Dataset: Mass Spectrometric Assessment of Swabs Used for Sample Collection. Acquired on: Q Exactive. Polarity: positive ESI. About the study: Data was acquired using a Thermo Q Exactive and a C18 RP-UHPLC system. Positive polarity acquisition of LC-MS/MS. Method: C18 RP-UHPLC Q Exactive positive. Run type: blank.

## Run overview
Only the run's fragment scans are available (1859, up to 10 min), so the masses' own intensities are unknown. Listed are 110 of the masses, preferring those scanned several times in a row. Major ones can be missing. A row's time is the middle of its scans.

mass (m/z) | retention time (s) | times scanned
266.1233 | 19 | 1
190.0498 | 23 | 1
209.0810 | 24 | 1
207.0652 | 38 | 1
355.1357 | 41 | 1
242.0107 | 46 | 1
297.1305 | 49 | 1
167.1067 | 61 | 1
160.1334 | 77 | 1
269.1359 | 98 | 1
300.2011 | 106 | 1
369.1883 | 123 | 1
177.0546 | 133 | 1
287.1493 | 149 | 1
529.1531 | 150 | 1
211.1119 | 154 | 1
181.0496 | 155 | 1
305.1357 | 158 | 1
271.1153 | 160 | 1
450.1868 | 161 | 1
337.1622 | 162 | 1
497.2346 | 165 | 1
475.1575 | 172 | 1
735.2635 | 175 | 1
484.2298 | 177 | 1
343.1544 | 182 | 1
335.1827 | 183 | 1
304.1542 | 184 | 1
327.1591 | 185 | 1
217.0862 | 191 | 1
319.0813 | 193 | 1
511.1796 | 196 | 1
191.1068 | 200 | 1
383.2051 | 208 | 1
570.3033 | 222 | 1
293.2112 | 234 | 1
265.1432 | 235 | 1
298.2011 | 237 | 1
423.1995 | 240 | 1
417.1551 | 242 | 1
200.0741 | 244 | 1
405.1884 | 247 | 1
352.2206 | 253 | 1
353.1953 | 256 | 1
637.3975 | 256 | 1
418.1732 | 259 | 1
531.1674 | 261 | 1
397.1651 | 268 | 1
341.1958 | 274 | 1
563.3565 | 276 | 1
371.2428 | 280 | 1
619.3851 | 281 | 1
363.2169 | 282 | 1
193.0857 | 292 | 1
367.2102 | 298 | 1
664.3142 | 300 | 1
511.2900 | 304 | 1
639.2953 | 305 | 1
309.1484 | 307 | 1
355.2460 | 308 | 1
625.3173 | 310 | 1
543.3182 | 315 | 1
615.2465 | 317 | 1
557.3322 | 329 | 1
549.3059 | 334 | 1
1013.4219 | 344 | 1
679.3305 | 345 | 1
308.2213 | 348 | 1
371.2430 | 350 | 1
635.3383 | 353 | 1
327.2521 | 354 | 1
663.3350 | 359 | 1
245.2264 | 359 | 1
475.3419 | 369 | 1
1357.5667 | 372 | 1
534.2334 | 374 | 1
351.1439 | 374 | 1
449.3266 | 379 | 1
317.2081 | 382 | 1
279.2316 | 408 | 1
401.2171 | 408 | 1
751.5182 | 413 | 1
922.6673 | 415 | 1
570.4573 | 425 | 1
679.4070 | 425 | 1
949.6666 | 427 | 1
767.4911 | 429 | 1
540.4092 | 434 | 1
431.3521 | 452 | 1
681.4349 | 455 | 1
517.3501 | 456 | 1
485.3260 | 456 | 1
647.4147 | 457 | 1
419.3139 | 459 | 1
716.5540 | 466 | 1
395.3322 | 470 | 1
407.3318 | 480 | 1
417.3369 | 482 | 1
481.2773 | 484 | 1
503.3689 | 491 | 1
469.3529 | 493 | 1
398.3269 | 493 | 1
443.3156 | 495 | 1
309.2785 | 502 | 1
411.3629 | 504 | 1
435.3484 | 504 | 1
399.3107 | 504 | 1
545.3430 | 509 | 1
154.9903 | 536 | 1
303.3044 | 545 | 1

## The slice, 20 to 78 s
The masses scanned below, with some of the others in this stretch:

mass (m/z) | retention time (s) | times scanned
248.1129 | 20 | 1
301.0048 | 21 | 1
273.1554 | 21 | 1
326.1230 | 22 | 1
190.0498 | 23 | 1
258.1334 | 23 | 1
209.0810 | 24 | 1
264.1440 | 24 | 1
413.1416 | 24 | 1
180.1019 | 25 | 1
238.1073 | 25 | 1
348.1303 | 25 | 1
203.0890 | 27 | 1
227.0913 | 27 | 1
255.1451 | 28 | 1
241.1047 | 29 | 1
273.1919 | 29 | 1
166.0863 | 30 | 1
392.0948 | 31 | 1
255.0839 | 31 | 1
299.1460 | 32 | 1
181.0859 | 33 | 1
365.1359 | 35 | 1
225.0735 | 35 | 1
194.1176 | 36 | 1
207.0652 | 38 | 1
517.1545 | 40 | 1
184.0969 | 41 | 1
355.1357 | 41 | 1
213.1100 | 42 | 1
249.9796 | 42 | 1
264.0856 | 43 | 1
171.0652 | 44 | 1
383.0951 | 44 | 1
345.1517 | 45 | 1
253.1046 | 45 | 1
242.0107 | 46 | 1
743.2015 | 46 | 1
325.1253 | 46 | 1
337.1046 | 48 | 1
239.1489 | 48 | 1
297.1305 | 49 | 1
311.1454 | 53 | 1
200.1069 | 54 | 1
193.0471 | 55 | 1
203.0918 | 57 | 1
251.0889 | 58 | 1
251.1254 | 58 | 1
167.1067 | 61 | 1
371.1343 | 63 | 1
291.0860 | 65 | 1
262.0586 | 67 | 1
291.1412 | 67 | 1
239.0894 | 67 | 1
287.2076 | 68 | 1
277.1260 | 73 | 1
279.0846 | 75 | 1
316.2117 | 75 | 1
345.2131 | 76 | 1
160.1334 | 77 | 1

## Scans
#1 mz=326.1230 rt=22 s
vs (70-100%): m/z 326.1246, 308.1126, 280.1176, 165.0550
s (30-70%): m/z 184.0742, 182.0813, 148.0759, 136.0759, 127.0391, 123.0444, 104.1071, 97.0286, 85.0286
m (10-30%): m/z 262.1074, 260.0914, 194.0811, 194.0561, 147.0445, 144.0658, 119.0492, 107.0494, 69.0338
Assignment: Level 4: C15H19NO7 | [M+H]+.
Peak formulas, by exact mass:
69.0338: C4H5O+
85.0286: C4H5O2+
97.0286: C5H5O2+
104.1071: C5H14NO+
107.0494: C7H7O+
119.0492: C8H7O+
123.0444: C7H7O2+
127.0391: C6H7O3+ (loss of C9H13NO4)
136.0759: C8H10NO+ (loss of C7H10O6)
144.0658: C6H10NO3+ (loss of C9H10O4)
147.0445: C9H7O2+ (loss of C6H13NO5)
148.0759: C9H10NO+ (loss of C6H10O6)
165.0550: C9H9O3+ (loss of C6H11NO4)
182.0813: C9H12NO3+ (loss of C6H8O4)
194.0811: C10H12NO3+ (loss of C5H8O4)
260.0914: C14H14NO4+
262.1074: C14H16NO4+ (loss of CH2O2 + H2O)
280.1176: C14H18NO5+ (loss of CH2O2)
308.1126: C15H18NO6+ (loss of H2O)
326.1246: C15H20NO7+ (precursor)

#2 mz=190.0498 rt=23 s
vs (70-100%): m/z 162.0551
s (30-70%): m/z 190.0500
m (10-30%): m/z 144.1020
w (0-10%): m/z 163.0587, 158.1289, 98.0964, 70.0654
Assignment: C10H8NO3+; most likely C10H7NO3 as [M+H]+. No structure assigned. (p = 1.00). Likely class: Quinolines and derivatives.
Peak formulas, by exact mass:
162.0551: C9H8NO2+ (loss of CO)
190.0500: C10H8NO3+ (precursor)

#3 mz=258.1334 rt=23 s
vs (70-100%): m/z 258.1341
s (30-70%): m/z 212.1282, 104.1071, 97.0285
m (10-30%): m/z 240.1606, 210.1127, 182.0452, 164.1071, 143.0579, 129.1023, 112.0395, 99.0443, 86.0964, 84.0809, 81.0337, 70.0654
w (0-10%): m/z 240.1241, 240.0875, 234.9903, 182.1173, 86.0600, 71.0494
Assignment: The ion is C12H20NO5+. (p = 0.99).
Peak formulas, by exact mass:
70.0654: C4H8N+ (loss of C8H12O5)
71.0494: C4H7O+ (loss of C8H13NO4)
81.0337: C5H5O+ (loss of C7H15NO4)
84.0809: C5H10N+ (loss of C7H10O5)
86.0600: C4H8NO+ (loss of C8H12O4)
86.0964: C5H12N+ (loss of C7H8O5)
97.0285: C5H5O2+ (loss of C7H15NO3)
99.0443: C5H7O2+ (loss of C7H13NO3)
104.1071: C5H14NO+ (loss of C7H6O4)
112.0395: C5H6NO2+ (loss of C7H14O3)
164.1071: C10H14NO+ (loss of C2H6O4)
182.1173: C10H16NO2+ (loss of C2H4O3)
210.1127: C11H16NO3+ (loss of CH4O2)
212.1282: C11H18NO3+ (loss of CH2O2)
240.1241: C12H18NO4+ (loss of H2O)
258.1341: C12H20NO5+ (precursor)

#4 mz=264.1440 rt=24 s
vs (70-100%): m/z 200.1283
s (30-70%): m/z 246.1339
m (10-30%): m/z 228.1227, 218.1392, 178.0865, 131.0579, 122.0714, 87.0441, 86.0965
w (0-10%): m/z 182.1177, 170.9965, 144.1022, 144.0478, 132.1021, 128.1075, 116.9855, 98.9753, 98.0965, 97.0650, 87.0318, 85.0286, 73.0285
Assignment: C11H22NO6+; most likely C11H21NO6 as [M+H]+. No structure assigned. (p = 0.96). Likely class: Carboxylic acids and derivatives.
Structure candidates for C11H21NO6 [M+H]+, most likely first:
CC(C)CC(NCC(=O)C(O)C(O)CO)C(=O)O (0.19)
CC(C)CC(NCC1(O)OCC(O)C1O)C(=O)O (in silico) (0.06)
none of these (0.75)
Peak formulas, by exact mass:
85.0286: C4H5O2+ (loss of C7H17NO4)
86.0965: C5H12N+ (loss of C6H10O6)
87.0441: C4H7O2+ (loss of C7H15NO4)
132.1021: C6H14NO2+ (loss of C5H8O4)
144.1022: C7H14NO2+ (loss of C4H8O4)
178.0865: C10H12NO2+
182.1177: C10H16NO2+
200.1283: C10H18NO3+ (loss of CH2O2 + H2O)
218.1392: C10H20NO4+ (loss of CH2O2)
228.1227: C11H18NO4+ (loss of 2 H2O)
246.1339: C11H20NO5+ (loss of H2O)

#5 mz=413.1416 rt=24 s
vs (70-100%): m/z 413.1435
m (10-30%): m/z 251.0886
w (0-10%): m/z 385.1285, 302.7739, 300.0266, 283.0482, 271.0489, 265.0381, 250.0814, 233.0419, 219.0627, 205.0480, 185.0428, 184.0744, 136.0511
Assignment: C17H26NaO10+; most likely C17H26O10 as [M+Na]+. No structure assigned. (p = 0.93).
Peak formulas, by exact mass:
185.0428: C6H10NaO5+
205.0480: C9H10NaO4+
219.0627: C10H12NaO4+ (loss of C7H14O6)
233.0419: C10H10NaO5+ (loss of C7H16O5)
250.0814: C11H15NaO5+•
251.0886: C11H16NaO5+ (loss of C6H10O5)
413.1435: C17H26NaO10+ (precursor)

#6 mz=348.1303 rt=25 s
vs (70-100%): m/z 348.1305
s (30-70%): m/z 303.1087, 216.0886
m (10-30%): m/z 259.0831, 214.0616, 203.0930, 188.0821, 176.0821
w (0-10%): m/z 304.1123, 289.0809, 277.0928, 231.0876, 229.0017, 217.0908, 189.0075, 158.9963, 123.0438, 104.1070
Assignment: [M+H]+ of C15H17N5O5: Kinetin Riboside, OCC1OC(n2cnc3c(NCc4ccco4)ncnc32)C(O)C1O, or an isomer much like it. (p = 0.91).
Structure candidates for C15H17N5O5 [M+H]+, most likely first:
Kinetin Riboside, OCC1OC(n2cnc3c(NCc4ccco4)ncnc32)C(O)C1O (0.48)
CC#Cc1nc(N)c2c(C(N)=O)cn(C3OC(CO)C(O)C3O)c2n1 (0.06)
none of these (0.46)
Peak formulas, by exact mass:
123.0438: C7H7O2+
176.0821: C9H10N3O+ (loss of C6H8N2O4)
188.0821: C10H10N3O+ (loss of C5H8N2O4)
203.0930: C10H11N4O+ (loss of C5H7NO4)
214.0616: C11H8N3O2+ (loss of C4H10N2O3)
216.0886: C10H10N5O+ (loss of C5H8O4)
231.0876: C11H11N4O2+ (loss of C4H7NO3)
259.0831: C12H11N4O3+ (loss of C3H7NO2)
277.0928: C12H13N4O4+ (loss of C3H5NO)
303.1087: C14H15N4O4+ (loss of CH3NO)
348.1305: C15H18N5O5+ (precursor)

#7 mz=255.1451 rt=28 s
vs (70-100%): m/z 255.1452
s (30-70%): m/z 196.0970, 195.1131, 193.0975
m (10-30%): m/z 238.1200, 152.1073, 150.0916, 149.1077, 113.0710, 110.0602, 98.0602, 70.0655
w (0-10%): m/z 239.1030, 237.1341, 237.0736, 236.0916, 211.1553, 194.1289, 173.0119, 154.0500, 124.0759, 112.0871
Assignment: C11H19N4O3+; most likely C11H18N4O3 as [M+H]+. No structure assigned. (p = 0.79). Likely class: Carboxylic acids and derivatives.
Peak formulas, by exact mass:
70.0655: C4H8N+ (loss of C7H11N3O3)
98.0602: C5H8NO+ (loss of C6H11N3O2)
110.0602: C6H8NO+ (loss of C5H11N3O2)
112.0871: C5H10N3+ (loss of C6H9NO3)
113.0710: C5H9N2O+ (loss of C6H10N2O2)
124.0759: C7H10NO+ (loss of C4H9N3O2)
149.1077: C9H13N2+ (loss of C2H6N2O3)
150.0916: C9H12NO+ (loss of C2H7N3O2)
152.1073: C9H14NO+ (loss of C2H5N3O2)
154.0500: C7H8NO3+ (loss of C4H11N3)
193.0975: C10H13N2O2+ (loss of CH6N2O)
194.1289: C10H16N3O+ (loss of CH3NO2)
195.1131: C10H15N2O2+ (loss of CH4N2O)
196.0970: C10H14NO3+ (loss of CH5N3)
211.1553: C10H19N4O+ (loss of CO2)
237.1341: C11H17N4O2+ (loss of H2O)
238.1200: C11H16N3O3+ (loss of NH3)
255.1452: C11H19N4O3+ (precursor)

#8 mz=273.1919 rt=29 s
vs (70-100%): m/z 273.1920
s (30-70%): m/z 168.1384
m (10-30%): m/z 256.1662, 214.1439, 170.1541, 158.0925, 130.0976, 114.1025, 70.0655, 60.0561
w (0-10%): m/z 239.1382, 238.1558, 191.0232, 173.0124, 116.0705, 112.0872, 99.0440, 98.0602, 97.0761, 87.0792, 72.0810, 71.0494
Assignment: C12H25N4O3+; most likely C12H24N4O3 as [M+H]+. No structure assigned. (p = 0.97). Likely class: Carboxylic acids and derivatives.
Peak formulas, by exact mass:
70.0655: C4H8N+
71.0494: C4H7O+
72.0810: C4H10N+
97.0761: C5H9N2+ (loss of C7H16N2O3)
98.0602: C5H8NO+ (loss of C7H17N3O2)
99.0440: C5H7O2+ (loss of C7H18N4O)
112.0872: C5H10N3+ (loss of C7H15NO3)
114.1025: C5H12N3+ (loss of C7H13NO3)
116.0705: C5H10NO2+ (loss of C7H15N3O)
130.0976: C5H12N3O+ (loss of C7H13NO2)
158.0925: C6H12N3O2+ (loss of C6H13NO)
168.1384: C10H18NO+ (loss of C2H7N3O2)
170.1541: C10H20NO+ (loss of C2H5N3O2)
214.1439: C11H20NO3+ (loss of CH5N3)
238.1558: C12H20N3O2+ (loss of H2O + NH3)
256.1662: C12H22N3O3+ (loss of NH3)
273.1920: C12H25N4O3+ (precursor)

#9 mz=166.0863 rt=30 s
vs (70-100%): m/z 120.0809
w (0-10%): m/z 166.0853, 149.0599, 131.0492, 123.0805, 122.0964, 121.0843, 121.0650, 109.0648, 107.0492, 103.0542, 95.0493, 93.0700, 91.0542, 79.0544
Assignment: Tentative: Phenylalanine (C9H11NO2, [M+H]+), NC(Cc1ccccc1)C(=O)O, or a close isomer. Compound class: Organic acids and derivatives > Carboxylic acids and derivatives.
Peak formulas, by exact mass:
79.0544: C6H7+ (loss of C3H5NO2)
91.0542: C7H7+ (loss of C2H5NO2)
93.0700: C7H9+ (loss of C2H3NO2)
95.0493: C6H7O+ (loss of C3H5NO)
103.0542: C8H7+ (loss of CH5NO2)
107.0492: C7H7O+ (loss of C2H5NO)
120.0809: C8H10N+ (loss of CH2O2)
131.0492: C9H7O+ (loss of H2O + NH3)
149.0599: C9H9O2+ (loss of NH3)
166.0853: C9H12NO2+ (precursor)

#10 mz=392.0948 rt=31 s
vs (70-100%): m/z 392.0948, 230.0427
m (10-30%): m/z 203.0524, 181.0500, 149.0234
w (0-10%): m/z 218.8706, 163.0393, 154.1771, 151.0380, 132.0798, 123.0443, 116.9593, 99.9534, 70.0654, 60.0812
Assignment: C16H19NNaO9+; most likely C16H19NO9 as [M+Na]+. No structure assigned. (p = 0.92).
Structure candidates for C16H19NO9 [M+Na]+, most likely first:
O=C(O)CC1(OC2OC(CO)C(O)C(O)C2O)C(=O)Nc2ccccc21 (0.15)
none of these (0.85)
Peak formulas, by exact mass:
60.0812: C3H10N+
70.0654: C4H8N+
123.0443: C7H7O2+
149.0234: C8H5O3+
163.0393: C9H7O3+
181.0500: C9H9O4+
203.0524: C6H12NaO6+ (loss of C10H7NO3)
230.0427: C10H9NNaO4+ (loss of C6H10O5)
392.0948: C16H19NNaO9+ (precursor)

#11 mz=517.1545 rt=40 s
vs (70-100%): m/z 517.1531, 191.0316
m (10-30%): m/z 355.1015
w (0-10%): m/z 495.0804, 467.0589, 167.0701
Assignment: Losses from the precursor: C6H10O5 to 355.1015. Candidate ion formulas, none certain: C26H31O7P2+ 0.24; C20H30NaO14+ 0.19. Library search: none.

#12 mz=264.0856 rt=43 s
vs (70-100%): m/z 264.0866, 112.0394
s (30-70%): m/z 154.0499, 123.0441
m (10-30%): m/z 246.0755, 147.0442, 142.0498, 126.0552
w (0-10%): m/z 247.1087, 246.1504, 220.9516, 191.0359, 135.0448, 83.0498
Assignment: C13H14NO5+; most likely C13H13NO5 as [M+H]+. No structure assigned. (p = 0.90).
Peak formulas, by exact mass:
83.0498: C5H7O+ (loss of C8H7NO4)
112.0394: C5H6NO2+ (loss of C8H8O3)
123.0441: C7H7O2+ (loss of C6H7NO3)
126.0552: C6H8NO2+ (loss of C7H6O3)
135.0448: C8H7O2+ (loss of C5H7NO3)
142.0498: C6H8NO3+ (loss of C7H6O2)
147.0442: C9H7O2+ (loss of C4H7NO3)
154.0499: C7H8NO3+ (loss of C6H6O2)
246.0755: C13H12NO4+ (loss of H2O)
264.0866: C13H14NO5+ (precursor)

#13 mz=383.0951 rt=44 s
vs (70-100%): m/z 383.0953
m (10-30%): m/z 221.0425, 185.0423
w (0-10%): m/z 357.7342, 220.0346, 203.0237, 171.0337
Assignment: C15H20NaO10+; most likely C15H20O10 as [M+Na]+. No structure assigned. (p = 0.99).
Structure candidates for C15H20O10 [M+Na]+, most likely first:
Glucosyringic acid, COc1cc(C(=O)O)cc(OC)c1OC1OC(CO)C(O)C(O)C1O (0.14)
Benzoic acid + 1O, 2MeO, O-Hex, COc1cc(C(=O)OC2OC(CO)C(O)C(O)C2O)cc(OC)c1O (0.08)
COc1cc(C(=O)OC2OC(CO)C(O)C(O)C2O)cc(O)c1OC (0.03)
none of these (0.75)
Peak formulas, by exact mass:
185.0423: C6H10NaO5+ (loss of C9H10O5)
221.0425: C9H10NaO5+ (loss of C6H10O5)
383.0953: C15H20NaO10+ (precursor)

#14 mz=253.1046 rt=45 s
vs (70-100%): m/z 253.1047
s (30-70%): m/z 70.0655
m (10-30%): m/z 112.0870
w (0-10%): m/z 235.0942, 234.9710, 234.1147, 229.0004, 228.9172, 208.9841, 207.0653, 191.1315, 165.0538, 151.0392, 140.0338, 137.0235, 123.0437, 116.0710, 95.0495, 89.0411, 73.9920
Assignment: Level 4: C9H12N6O3 | [M+H]+.
Peak formulas, by exact mass:
70.0655: C4H8N+ (loss of C5H5N5O3)
112.0870: C5H10N3+ (loss of C4H3N3O3)
253.1047: C9H13N6O3+ (precursor)

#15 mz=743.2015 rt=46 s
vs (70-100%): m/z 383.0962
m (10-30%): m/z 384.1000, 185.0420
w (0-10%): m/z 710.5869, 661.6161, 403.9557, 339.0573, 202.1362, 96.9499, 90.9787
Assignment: Elutes with scan 13, and together they fit one molecule, C15H20O10, as [M+Na]+ there and [2M+Na]+ here. So this ion is probably C30H40NaO20+.
Peak formulas, by exact mass:
90.9787: C3NaO2+
185.0420: C6H10NaO5+
339.0573: C11H15O12+

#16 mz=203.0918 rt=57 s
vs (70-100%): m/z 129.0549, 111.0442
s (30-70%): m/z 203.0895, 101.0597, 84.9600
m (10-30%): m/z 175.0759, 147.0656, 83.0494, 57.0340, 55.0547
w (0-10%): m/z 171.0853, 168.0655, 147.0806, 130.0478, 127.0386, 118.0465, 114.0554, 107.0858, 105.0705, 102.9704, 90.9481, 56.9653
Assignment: The ion is C9H15O5+. (p = 1.00).
Structure candidates for C9H16O6 [M+H-H2O]+, most likely first:
6-(2,3-dihydroxypropoxy)-6-oxohexanoic acid, O=C(O)CCCCC(=O)OCC(O)CO (0.09)
O=C(O)CCCCC(=O)OCCC(O)O (in silico) (0.04)
none of these (0.87)
Peak formulas, by exact mass:
55.0547: C4H7+ (loss of C5H8O5)
57.0340: C3H5O+ (loss of C6H10O4)
83.0494: C5H7O+ (loss of C4H8O4)
101.0597: C5H9O2+ (loss of C4H6O3)
105.0705: C8H9+
107.0858: C8H11+ (loss of CH4O5)
111.0442: C6H7O2+ (loss of C3H8O3)
127.0386: C6H7O3+ (loss of C3H8O2)
129.0549: C6H9O3+ (loss of C3H6O2)
147.0656: C6H11O4+ (loss of C3H4O)
203.0895: C9H15O5+ (precursor)

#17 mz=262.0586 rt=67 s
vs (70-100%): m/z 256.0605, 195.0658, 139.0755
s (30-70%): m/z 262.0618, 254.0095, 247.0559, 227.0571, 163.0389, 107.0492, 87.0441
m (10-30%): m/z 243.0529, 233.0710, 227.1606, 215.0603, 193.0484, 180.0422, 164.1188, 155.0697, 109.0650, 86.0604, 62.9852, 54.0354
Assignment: Fragments with one fitting formula: 109.0650 C7H9O+, 107.0492 C7H7O+, 87.0441 C4H7O2+, 86.0604 C4H8NO+. No formula scored well. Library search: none.

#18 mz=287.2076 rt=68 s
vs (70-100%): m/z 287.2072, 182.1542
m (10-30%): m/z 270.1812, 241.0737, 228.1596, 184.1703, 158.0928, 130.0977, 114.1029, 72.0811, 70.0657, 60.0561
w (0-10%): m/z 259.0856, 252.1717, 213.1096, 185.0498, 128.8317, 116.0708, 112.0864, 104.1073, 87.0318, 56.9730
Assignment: C13H27N4O3+; most likely C13H26N4O3 as [M+H]+. No structure assigned. (p = 0.97). Likely class: Carboxylic acids and derivatives.
Peak formulas, by exact mass:
70.0657: C4H8N+
72.0811: C4H10N+
104.1073: C5H14NO+ (loss of C8H13N3O2)
112.0864: C5H10N3+ (loss of C8H17NO3)
114.1029: C5H12N3+ (loss of C8H15NO3)
116.0708: C5H10NO2+ (loss of C8H17N3O)
130.0977: C5H12N3O+ (loss of C8H15NO2)
158.0928: C6H12N3O2+ (loss of C7H15NO)
182.1542: C11H20NO+ (loss of C2H7N3O2)
184.1703: C11H22NO+ (loss of C2H5N3O2)
228.1596: C12H22NO3+ (loss of CH5N3)
252.1717: C13H22N3O2+ (loss of H2O + NH3)
270.1812: C13H24N3O3+ (loss of NH3)
287.2072: C13H27N4O3+ (precursor)

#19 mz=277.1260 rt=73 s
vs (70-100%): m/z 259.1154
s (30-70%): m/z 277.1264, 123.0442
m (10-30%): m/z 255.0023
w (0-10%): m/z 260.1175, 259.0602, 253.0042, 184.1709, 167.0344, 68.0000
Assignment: C10H22NaO7+; most likely C10H22O7 as [M+Na]+. No structure assigned. This scan alone may not settle the call. (p = 0.71).
Peak formulas, by exact mass:
123.0442: C7H7O2+
259.1154: C10H20NaO6+ (loss of H2O)
277.1264: C10H22NaO7+ (precursor)

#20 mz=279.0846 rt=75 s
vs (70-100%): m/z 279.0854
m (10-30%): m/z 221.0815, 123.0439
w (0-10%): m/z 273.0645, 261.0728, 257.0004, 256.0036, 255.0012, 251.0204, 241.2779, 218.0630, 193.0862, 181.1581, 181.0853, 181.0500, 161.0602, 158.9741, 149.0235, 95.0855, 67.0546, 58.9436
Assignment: Tentative composition C12H16NaO6+. This scan alone may not settle the call. (p = 0.73).
Peak formulas, by exact mass:
67.0546: C5H7+
95.0855: C7H11+ (loss of C5H5NaO6)
123.0439: C7H7O2+ (loss of C5H9NaO4)
149.0235: C8H5O3+
161.0602: C10H9O2+
181.0500: C9H9O4+ (loss of C3H7NaO2)
181.0853: C10H13O3+ (loss of C2H3NaO3)
193.0862: C11H13O3+ (loss of CH3NaO3)
221.0815: C12H13O4+
261.0728: C12H14NaO5+ (loss of H2O)
279.0854: C12H16NaO6+ (precursor)

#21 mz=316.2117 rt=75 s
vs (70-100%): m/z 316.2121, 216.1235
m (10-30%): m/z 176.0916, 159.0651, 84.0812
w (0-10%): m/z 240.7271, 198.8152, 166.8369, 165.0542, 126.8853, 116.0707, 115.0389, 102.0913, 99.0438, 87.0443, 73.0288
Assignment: Tentatively COC(=O)CCC(=O)OCCN1C(C)(C)CC(O)CC1(C)C (C16H29NO5, [M+H]+). (p = 0.64).
Structure candidates for C16H29NO5 [M+H]+, most likely first:
COC(=O)CCC(=O)OCCN1C(C)(C)CC(O)CC1(C)C (0.64)
C=C(CC(=O)OC)OOCCN1C(C)(C)CC(O)CC1(C)C (0.06)
COC(=O)CCC(=O)OCCN1C(C)(C)CCC(O)C1(C)C (0.03)
none of these (0.27)
Peak formulas, by exact mass:
84.0812: C5H10N+
87.0443: C4H7O2+
99.0438: C5H7O2+
102.0913: C5H12NO+
115.0389: C5H7O3+
159.0651: C7H11O4+ (loss of C9H19NO)
176.0916: C7H14NO4+ (loss of C9H16O)
216.1235: C10H18NO4+ (loss of C6H12O)
316.2121: C16H30NO5+ (precursor)

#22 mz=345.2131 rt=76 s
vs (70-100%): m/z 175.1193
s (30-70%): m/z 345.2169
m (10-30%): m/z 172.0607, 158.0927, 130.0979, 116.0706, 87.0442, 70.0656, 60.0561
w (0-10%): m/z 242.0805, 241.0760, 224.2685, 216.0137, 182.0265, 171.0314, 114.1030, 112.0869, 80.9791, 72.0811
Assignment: Tentative composition C15H29N4O5+. (p = 0.66).
Structure candidates for C15H28N4O5 [M+H]+, most likely first:
N=C(N)NCCCC(NC(=O)CCCCCCCC(=O)O)C(=O)O (in silico) (0.14)
none of these (0.86)
Peak formulas, by exact mass:
70.0656: C4H8N+
87.0442: C4H7O2+
116.0706: C5H10NO2+
130.0979: C5H12N3O+
158.0927: C6H12N3O2+ (loss of C9H17NO3)
172.0607: C7H10NO4+ (loss of C8H19N3O)
175.1193: C6H15N4O2+ (loss of C9H14O3)
345.2169: C15H29N4O5+ (precursor)

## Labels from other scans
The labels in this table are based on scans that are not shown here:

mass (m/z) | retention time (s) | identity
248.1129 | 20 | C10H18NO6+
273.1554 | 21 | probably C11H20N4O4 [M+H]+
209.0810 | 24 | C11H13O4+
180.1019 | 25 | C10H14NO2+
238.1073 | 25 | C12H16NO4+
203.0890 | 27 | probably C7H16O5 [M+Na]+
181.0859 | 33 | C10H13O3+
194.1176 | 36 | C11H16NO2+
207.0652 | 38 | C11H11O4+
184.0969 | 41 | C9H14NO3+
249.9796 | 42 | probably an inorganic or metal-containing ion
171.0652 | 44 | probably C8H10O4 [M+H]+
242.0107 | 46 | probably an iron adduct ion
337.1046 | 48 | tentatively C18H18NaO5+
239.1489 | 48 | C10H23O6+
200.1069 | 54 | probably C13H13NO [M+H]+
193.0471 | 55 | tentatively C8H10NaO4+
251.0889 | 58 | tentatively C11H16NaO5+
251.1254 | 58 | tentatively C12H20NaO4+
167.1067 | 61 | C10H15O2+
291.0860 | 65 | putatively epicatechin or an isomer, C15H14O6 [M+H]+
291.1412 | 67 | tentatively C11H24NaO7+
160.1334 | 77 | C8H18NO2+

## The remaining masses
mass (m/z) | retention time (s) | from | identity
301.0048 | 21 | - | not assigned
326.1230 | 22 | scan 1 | probably C15H19NO7 [M+H]+
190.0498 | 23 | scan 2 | probably C10H7NO3 [M+H]+
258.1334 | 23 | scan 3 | C12H20NO5+
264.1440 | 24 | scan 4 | probably C11H21NO6 [M+H]+
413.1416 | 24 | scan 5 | probably C17H26O10 [M+Na]+
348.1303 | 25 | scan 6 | Kinetin Riboside or an isomer, C15H17N5O5 [M+H]+
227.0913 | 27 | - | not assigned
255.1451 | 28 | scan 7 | probably C11H18N4O3 [M+H]+
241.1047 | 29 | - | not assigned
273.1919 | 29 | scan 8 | probably C12H24N4O3 [M+H]+
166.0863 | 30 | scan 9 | tentatively Phenylalanine or an isomer, C9H11NO2 [M+H]+
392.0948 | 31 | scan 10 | probably C16H19NO9 [M+Na]+
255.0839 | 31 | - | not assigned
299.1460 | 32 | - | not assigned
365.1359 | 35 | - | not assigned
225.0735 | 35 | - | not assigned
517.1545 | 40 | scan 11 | not assigned
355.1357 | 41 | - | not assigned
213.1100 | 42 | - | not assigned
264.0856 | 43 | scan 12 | probably C13H13NO5 [M+H]+
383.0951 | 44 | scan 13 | probably C15H20O10 [M+Na]+
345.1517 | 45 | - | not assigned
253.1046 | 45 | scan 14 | probably C9H12N6O3 [M+H]+
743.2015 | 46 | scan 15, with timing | probably [2M+Na]+ of the molecule that gives 383.0951 (C15H20O10)
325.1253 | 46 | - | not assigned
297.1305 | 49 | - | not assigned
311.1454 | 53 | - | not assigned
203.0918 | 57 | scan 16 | C9H15O5+
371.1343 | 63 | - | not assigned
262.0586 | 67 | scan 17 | not assigned
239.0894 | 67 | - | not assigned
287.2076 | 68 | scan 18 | probably C13H26N4O3 [M+H]+
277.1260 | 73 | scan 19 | probably C10H22O7 [M+Na]+
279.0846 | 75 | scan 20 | tentatively C12H16NaO6+
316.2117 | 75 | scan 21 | tentatively COC(=O)CCC(=O)OCCN1C(C)(C)CC(O)CC1(C)C, C16H29NO5 [M+H]+, usually a lab contaminant
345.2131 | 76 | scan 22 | tentatively C15H29N4O5+

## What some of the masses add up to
- At 44 s, 2 masses probably come from one molecule, C15H20O10: 383.0951 [M+Na]+ and 743.2015 [2M+Na]+.